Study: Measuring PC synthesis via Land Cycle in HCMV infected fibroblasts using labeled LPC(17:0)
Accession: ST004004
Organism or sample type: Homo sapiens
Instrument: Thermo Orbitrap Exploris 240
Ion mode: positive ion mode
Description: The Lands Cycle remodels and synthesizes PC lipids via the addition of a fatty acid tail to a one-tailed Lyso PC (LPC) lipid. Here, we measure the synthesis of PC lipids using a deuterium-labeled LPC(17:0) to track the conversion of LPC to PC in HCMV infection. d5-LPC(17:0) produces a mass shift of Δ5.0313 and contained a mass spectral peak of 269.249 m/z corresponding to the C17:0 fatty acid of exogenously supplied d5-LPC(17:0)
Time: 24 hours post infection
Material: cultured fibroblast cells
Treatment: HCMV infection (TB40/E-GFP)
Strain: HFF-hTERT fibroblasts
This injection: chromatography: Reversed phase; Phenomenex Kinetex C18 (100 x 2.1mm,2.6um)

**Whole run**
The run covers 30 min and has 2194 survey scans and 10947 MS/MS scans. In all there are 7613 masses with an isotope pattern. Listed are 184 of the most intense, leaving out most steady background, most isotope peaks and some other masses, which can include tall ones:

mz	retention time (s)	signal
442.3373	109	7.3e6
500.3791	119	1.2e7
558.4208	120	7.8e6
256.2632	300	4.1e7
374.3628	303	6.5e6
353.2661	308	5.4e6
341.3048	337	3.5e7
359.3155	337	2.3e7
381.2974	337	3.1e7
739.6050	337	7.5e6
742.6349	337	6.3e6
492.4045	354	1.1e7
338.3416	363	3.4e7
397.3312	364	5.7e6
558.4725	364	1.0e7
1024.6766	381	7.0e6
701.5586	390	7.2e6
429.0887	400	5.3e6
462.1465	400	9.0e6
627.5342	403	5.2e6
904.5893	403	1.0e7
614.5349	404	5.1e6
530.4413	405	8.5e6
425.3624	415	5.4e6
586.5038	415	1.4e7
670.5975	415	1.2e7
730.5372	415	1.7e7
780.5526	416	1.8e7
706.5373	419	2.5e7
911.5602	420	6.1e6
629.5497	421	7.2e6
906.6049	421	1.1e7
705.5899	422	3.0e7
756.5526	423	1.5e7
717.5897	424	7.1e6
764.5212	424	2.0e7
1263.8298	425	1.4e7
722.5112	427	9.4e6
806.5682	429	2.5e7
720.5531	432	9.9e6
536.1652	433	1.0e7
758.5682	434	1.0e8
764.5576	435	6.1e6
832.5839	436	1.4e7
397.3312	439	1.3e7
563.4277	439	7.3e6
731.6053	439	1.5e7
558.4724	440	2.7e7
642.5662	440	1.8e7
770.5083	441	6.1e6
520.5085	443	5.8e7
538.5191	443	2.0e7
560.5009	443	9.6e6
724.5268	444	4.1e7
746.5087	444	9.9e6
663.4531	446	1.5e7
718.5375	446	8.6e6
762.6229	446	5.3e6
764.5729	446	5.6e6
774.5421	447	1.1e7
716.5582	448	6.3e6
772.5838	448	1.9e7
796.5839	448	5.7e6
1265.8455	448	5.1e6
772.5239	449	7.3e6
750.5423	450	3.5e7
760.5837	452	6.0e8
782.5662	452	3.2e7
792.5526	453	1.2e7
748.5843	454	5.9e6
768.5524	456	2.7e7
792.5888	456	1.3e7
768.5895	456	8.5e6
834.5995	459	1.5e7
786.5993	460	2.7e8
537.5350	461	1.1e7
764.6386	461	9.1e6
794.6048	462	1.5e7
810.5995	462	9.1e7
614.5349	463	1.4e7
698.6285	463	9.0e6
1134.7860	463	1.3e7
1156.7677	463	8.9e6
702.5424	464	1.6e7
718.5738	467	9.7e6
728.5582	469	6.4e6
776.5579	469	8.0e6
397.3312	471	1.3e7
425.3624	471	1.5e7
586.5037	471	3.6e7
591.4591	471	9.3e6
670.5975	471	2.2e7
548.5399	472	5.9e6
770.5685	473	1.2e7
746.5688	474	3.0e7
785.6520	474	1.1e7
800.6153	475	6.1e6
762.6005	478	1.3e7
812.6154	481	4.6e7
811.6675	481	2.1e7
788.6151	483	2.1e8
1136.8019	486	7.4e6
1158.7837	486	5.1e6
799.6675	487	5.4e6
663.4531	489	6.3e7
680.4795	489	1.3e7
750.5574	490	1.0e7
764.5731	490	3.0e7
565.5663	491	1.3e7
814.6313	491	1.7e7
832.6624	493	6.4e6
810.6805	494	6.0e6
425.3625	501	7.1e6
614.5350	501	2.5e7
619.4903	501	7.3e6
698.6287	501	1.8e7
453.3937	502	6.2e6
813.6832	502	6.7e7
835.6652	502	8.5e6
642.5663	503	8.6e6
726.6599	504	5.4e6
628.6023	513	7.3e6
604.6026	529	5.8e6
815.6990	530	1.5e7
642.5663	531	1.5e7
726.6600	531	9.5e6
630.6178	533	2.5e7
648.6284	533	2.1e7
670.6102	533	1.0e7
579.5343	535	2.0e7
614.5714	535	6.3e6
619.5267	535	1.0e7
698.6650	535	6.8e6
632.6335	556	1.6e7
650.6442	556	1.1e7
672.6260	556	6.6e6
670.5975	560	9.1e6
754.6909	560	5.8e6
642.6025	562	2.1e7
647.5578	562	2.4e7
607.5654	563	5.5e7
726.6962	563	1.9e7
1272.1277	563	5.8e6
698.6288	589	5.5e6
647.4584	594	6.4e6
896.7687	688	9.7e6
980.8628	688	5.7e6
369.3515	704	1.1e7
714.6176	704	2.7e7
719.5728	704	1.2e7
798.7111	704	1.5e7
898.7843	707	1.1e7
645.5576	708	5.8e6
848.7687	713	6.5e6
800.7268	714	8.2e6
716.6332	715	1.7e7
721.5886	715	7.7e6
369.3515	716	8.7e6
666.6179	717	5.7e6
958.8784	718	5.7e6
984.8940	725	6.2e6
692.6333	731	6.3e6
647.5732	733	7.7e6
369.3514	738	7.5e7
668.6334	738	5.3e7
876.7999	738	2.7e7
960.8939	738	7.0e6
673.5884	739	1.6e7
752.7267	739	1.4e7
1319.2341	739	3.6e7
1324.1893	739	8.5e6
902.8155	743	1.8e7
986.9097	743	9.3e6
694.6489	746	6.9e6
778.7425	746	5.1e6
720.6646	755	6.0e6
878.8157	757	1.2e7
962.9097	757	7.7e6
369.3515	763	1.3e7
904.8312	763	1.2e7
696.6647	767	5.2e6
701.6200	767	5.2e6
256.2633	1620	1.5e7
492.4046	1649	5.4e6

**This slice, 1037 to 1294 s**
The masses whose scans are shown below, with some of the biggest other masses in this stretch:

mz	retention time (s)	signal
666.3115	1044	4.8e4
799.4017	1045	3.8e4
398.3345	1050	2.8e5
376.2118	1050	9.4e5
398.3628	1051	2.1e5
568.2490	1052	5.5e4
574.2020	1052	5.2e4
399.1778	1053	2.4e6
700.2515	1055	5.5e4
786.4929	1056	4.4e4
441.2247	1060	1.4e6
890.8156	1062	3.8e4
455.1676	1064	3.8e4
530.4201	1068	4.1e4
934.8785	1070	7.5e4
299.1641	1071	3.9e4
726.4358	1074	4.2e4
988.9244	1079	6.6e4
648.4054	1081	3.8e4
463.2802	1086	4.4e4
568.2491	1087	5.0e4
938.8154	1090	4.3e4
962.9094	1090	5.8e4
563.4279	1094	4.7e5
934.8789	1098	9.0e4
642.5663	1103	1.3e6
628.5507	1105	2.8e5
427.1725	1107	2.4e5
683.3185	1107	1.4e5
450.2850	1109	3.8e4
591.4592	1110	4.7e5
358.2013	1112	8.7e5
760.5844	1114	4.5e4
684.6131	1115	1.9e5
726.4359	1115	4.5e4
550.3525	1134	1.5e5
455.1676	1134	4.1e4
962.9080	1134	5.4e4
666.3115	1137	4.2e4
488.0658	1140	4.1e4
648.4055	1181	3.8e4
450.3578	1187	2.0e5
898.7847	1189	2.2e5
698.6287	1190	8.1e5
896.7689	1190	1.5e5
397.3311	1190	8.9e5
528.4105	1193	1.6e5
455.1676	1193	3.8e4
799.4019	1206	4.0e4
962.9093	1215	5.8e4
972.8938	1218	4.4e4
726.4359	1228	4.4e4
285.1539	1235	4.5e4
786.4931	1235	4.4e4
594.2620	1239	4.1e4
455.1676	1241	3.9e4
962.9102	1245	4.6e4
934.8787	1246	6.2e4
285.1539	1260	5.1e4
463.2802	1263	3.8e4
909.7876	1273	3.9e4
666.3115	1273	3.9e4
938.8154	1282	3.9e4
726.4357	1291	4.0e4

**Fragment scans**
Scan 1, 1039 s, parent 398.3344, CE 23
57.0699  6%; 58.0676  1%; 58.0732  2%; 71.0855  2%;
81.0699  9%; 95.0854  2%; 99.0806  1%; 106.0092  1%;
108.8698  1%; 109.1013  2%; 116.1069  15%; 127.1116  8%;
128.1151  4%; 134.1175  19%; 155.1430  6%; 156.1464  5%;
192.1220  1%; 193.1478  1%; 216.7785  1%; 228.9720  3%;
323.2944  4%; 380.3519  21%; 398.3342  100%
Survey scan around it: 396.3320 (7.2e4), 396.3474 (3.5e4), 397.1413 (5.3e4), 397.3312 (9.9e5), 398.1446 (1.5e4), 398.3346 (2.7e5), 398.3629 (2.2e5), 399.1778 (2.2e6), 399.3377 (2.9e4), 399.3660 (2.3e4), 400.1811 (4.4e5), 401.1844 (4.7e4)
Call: Ion formula C24H45O4+; adduct and structure open. What was isolated is the M+1 isotope of that ion.

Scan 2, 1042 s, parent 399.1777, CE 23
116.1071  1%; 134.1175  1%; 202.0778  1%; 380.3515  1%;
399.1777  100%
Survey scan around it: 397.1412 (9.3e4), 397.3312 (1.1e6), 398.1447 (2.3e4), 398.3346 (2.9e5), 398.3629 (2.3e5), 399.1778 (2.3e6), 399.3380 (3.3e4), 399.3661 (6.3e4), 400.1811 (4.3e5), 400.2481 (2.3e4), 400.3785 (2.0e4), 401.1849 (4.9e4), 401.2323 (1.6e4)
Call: Ion formula probably C21H28NaO6+. Another ion of the same compound would help confirm this.

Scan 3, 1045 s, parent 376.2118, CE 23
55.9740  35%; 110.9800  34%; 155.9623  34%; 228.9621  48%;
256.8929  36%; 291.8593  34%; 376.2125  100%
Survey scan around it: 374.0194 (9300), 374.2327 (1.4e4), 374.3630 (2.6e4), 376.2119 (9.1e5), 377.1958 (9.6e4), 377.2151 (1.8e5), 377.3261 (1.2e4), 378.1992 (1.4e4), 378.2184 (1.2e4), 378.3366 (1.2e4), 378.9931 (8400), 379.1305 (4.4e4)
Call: Ion formula probably C21H30NO5+. This scan alone may not settle the call. Some main peaks are unassigned, so the spectrum may be mixed.

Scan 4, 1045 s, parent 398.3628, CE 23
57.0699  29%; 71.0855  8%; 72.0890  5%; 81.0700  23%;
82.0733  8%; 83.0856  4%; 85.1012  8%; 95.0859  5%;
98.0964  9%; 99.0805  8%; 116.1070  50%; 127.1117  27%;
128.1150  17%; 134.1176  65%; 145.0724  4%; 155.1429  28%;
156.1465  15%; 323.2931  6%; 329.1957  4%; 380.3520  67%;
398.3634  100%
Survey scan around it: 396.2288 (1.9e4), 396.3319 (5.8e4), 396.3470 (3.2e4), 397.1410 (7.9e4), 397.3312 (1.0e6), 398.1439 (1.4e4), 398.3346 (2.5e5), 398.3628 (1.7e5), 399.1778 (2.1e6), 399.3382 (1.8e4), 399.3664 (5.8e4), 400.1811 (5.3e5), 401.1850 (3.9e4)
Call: Tentatively the lipid FA 18:1 amide of diisopropanolamine (C24H47NO3, [M+H]+). Estimated probability 0.57. The spectrum may be mixed.

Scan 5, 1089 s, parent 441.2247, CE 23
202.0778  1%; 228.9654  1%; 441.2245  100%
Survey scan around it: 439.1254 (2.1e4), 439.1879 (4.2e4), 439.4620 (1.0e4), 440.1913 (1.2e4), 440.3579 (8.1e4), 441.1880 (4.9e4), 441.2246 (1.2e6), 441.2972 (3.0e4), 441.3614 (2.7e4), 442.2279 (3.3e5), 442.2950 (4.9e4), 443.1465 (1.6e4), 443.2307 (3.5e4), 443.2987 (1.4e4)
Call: Ion formula probably C24H34NaO6+. Another ion of the same compound would help confirm this. Estimated probability 0.73.

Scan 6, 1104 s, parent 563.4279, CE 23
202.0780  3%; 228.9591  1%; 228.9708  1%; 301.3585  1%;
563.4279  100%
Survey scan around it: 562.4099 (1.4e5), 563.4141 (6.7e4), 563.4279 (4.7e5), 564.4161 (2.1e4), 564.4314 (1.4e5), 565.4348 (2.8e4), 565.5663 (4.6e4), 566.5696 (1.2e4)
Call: Ion formula C32H60NaO6+; adduct and structure open. Another ion of the same compound would help confirm this.

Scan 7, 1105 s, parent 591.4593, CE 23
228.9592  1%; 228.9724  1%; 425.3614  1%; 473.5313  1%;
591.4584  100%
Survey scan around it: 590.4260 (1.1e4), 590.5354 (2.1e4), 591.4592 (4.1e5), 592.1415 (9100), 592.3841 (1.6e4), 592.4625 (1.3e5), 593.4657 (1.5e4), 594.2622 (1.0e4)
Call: Ion formula probably C34H64NaO6+. This scan alone may not settle the call.

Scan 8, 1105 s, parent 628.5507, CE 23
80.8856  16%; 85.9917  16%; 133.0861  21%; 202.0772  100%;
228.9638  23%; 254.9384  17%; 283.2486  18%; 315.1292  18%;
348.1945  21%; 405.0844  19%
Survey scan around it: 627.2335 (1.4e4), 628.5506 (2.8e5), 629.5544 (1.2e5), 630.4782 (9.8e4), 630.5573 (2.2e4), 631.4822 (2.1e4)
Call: Ion formula probably C37H74NO6+.

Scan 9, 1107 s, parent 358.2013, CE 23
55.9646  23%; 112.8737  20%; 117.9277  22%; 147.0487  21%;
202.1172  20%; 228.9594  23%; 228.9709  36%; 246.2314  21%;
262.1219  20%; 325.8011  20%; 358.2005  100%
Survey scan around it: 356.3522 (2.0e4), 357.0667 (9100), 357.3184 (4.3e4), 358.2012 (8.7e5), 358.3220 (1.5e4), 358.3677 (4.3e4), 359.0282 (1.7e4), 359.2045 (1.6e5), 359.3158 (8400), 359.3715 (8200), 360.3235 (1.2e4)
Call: Ion formula probably C21H28NO4+. This scan alone may not settle the call.

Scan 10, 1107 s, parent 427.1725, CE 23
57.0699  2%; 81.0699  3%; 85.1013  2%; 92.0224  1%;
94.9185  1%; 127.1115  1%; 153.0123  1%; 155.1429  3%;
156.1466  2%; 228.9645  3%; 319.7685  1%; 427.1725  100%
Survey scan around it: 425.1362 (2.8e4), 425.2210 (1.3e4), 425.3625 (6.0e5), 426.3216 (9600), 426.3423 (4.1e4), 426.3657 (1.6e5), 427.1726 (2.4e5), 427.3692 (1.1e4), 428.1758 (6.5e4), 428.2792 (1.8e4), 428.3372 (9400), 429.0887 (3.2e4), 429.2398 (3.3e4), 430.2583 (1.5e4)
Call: Ion formula probably C22H28NaO7+. Another ion of the same compound would help confirm this. Estimated probability 0.73.

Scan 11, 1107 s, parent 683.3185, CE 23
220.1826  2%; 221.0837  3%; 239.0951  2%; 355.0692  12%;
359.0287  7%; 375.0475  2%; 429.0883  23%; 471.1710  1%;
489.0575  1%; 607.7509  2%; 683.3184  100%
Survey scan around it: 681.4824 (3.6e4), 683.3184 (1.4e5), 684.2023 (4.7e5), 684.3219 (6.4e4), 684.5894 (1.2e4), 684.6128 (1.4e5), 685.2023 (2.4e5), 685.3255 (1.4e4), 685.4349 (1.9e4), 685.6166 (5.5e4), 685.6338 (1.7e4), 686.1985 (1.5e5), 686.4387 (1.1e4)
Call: Reads as siloxane background ion. Estimated probability 0.95.

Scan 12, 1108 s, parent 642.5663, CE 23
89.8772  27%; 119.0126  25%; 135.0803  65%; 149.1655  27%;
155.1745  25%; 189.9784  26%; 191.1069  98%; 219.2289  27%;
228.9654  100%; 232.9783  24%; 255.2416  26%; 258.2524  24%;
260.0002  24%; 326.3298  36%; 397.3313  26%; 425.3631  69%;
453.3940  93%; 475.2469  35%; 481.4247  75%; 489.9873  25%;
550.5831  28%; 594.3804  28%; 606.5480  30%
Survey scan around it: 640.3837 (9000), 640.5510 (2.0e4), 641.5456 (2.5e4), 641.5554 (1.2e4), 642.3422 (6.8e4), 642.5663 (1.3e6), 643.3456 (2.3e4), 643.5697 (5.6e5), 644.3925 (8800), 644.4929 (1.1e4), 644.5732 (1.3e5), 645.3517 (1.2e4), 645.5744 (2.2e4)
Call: Ion formula probably C38H76NO6+.

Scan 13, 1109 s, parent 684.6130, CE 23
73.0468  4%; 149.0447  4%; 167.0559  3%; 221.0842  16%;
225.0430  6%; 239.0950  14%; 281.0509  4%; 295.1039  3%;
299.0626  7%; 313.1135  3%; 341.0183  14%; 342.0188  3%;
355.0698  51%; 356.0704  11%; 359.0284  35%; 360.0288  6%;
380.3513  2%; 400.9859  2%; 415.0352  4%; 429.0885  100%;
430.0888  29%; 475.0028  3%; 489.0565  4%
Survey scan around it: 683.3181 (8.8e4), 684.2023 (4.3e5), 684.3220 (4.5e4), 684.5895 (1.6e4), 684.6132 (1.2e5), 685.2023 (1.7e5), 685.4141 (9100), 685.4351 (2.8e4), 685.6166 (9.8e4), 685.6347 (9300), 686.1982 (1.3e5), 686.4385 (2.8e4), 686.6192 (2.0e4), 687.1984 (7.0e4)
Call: Reads as siloxane background ion. Estimated probability 0.95. The spectrum may be mixed.

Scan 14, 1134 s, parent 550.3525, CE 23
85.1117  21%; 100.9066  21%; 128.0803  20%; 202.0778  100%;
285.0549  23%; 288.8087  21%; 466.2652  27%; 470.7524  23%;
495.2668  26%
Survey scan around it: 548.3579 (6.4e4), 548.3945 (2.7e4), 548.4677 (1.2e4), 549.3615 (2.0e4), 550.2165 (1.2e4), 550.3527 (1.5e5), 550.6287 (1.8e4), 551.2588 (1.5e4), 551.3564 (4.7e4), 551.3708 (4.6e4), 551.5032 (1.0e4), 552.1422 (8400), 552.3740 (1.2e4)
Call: Ranked ion formulas (unconfirmed): C34H48NO5+ 0.13.

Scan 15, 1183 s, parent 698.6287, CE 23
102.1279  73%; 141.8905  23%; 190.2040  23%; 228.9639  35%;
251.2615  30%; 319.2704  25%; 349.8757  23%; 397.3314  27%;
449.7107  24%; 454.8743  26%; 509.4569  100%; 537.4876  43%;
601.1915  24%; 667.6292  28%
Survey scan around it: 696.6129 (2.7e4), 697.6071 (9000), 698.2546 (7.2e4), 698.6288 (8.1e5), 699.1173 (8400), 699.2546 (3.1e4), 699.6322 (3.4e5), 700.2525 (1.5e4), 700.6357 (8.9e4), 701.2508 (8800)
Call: Ion formula C42H84NO6+; adduct and structure open. Estimated probability 0.95.

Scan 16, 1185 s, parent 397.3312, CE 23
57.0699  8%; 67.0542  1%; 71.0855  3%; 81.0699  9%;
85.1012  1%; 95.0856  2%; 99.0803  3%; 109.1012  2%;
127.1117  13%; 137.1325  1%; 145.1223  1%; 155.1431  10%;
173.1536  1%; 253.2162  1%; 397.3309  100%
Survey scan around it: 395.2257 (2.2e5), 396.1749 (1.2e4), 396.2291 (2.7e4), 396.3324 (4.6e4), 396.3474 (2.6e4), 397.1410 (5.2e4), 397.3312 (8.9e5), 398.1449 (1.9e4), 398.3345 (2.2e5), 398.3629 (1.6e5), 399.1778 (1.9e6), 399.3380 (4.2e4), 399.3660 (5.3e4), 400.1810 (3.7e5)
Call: Ion formula C24H45O4+; adduct and structure open. Estimated probability 0.99. Likely class: Fatty Acyls. Possibly formed in the source.

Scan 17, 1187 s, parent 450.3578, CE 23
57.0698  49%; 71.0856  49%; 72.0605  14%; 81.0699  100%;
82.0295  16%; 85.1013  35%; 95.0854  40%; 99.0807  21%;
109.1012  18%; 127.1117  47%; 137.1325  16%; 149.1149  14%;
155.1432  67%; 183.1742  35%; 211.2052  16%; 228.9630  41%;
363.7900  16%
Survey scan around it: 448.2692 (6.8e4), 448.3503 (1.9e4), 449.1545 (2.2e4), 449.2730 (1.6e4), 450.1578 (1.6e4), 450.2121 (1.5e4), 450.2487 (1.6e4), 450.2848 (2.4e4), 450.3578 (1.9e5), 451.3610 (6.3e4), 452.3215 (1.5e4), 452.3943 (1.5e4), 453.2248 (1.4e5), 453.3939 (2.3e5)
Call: Ion formula probably C27H48NO4+. Estimated probability 0.79.

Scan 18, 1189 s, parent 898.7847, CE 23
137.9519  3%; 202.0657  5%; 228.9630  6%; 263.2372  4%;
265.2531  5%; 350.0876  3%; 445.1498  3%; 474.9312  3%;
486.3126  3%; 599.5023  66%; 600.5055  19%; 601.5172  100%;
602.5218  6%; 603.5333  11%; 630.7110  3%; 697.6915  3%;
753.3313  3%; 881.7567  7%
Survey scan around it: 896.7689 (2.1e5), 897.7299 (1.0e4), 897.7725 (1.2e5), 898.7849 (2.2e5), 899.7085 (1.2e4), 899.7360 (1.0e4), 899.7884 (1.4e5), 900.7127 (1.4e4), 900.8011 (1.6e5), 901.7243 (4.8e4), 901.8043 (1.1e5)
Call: triacylglycerol; TG 54:5; C57H100O6; [M+NH4]+.

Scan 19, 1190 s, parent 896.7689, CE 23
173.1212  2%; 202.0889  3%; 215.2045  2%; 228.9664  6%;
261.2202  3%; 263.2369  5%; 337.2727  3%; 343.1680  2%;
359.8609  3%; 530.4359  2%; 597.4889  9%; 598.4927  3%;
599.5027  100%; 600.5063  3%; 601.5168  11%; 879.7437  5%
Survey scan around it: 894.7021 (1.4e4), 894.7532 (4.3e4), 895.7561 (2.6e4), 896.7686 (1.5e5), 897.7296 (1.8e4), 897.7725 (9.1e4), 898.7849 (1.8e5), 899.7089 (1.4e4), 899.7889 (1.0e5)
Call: Level 3: TG 54:6 | C57H98O6 | [M+NH4]+.

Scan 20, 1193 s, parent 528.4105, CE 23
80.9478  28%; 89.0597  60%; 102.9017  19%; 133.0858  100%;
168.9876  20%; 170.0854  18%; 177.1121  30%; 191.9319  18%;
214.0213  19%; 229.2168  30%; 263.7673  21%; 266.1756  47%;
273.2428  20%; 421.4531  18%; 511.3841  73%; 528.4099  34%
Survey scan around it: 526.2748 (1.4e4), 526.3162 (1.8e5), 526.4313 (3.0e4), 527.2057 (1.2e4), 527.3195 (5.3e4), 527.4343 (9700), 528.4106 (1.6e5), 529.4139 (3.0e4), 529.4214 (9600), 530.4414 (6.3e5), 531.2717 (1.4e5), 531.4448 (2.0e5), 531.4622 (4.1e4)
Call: Ion formula C26H58NO9+; adduct and structure open. Estimated probability 0.98. Likely class: Organooxygen compounds.

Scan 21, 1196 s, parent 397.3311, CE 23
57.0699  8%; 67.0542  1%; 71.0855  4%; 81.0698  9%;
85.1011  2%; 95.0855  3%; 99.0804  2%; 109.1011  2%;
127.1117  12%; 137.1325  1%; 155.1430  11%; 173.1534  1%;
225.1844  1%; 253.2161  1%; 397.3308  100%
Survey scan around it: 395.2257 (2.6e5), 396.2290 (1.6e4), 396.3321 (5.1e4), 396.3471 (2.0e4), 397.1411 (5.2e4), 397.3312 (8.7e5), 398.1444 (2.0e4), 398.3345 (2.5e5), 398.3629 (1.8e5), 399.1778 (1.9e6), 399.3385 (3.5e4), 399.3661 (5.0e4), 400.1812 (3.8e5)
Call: Ion formula C24H45O4+; adduct and structure open. Possibly formed in the source. Estimated probability 0.99.

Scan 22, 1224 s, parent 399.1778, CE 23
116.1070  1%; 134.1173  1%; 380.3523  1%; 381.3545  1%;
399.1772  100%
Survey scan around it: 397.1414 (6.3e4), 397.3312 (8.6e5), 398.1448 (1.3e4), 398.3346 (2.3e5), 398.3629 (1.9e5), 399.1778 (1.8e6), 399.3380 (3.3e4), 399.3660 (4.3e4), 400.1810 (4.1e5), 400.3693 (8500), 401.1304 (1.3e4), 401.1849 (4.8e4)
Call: Ion formula probably C21H28NaO6+. Another ion of the same compound would help confirm this.

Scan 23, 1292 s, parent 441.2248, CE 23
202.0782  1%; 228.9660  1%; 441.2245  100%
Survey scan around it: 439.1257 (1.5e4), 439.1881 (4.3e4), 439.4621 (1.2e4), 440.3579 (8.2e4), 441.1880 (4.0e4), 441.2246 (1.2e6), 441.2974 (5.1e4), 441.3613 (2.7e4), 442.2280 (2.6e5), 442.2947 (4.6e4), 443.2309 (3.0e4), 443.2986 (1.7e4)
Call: Ion formula probably C24H34NaO6+. Another ion of the same compound would help confirm this. Estimated probability 0.82.

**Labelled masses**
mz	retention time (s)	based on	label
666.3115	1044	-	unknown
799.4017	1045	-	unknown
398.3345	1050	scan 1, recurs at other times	perhaps an isotope peak of C24H45O4+ (perhaps background, or a peak's tail)
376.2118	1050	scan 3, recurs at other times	tentatively C21H30NO5+ (the spectrum may be mixed) (perhaps background, or a peak's tail)
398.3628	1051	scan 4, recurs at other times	tentatively FA 18:1 amide of diisopropanolamine, C24H47NO3 [M+H]+ (the spectrum may be mixed), usually a lab contaminant (perhaps background, or a peak's tail)
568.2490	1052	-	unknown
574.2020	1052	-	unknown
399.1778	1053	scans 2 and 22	tentatively C21H28NaO6+
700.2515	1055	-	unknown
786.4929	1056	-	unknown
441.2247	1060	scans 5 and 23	tentatively C24H34NaO6+
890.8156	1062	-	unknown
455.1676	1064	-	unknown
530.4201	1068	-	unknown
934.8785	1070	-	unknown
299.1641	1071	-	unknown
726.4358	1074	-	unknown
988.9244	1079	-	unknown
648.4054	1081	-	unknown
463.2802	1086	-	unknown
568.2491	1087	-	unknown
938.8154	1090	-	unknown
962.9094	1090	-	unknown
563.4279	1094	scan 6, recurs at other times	probably C32H60NaO6+ (perhaps background, or a peak's tail)
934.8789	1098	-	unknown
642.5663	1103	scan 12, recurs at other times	tentatively C38H76NO6+ (perhaps background, or a peak's tail)
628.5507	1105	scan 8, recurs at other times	tentatively C37H74NO6+ (perhaps background, or a peak's tail)
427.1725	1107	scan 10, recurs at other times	tentatively C22H28NaO7+ (perhaps background, or a peak's tail)
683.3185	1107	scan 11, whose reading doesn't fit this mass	unknown
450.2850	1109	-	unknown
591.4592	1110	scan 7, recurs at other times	tentatively C34H64NaO6+ (perhaps background, or a peak's tail)
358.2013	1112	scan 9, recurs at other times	tentatively C21H28NO4+ (perhaps background, or a peak's tail)
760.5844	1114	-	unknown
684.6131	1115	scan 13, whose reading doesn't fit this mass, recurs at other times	unknown (perhaps background, or a peak's tail)
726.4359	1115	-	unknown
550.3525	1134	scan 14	unknown
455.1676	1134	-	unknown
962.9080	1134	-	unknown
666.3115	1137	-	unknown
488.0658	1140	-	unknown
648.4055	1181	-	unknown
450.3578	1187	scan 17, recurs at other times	tentatively C27H48NO4+ (perhaps background, or a peak's tail)
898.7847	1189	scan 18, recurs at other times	TG 54:5, C57H100O6 [M+NH4]+ (perhaps background, or a peak's tail)
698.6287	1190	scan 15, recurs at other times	C42H84NO6+ (perhaps background, or a peak's tail)
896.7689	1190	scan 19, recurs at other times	TG 54:6, C57H98O6 [M+NH4]+ (perhaps background, or a peak's tail)
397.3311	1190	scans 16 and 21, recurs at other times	C24H45O4+ (perhaps background, or a peak's tail)
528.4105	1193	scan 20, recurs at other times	C26H58NO9+ (perhaps background, or a peak's tail)
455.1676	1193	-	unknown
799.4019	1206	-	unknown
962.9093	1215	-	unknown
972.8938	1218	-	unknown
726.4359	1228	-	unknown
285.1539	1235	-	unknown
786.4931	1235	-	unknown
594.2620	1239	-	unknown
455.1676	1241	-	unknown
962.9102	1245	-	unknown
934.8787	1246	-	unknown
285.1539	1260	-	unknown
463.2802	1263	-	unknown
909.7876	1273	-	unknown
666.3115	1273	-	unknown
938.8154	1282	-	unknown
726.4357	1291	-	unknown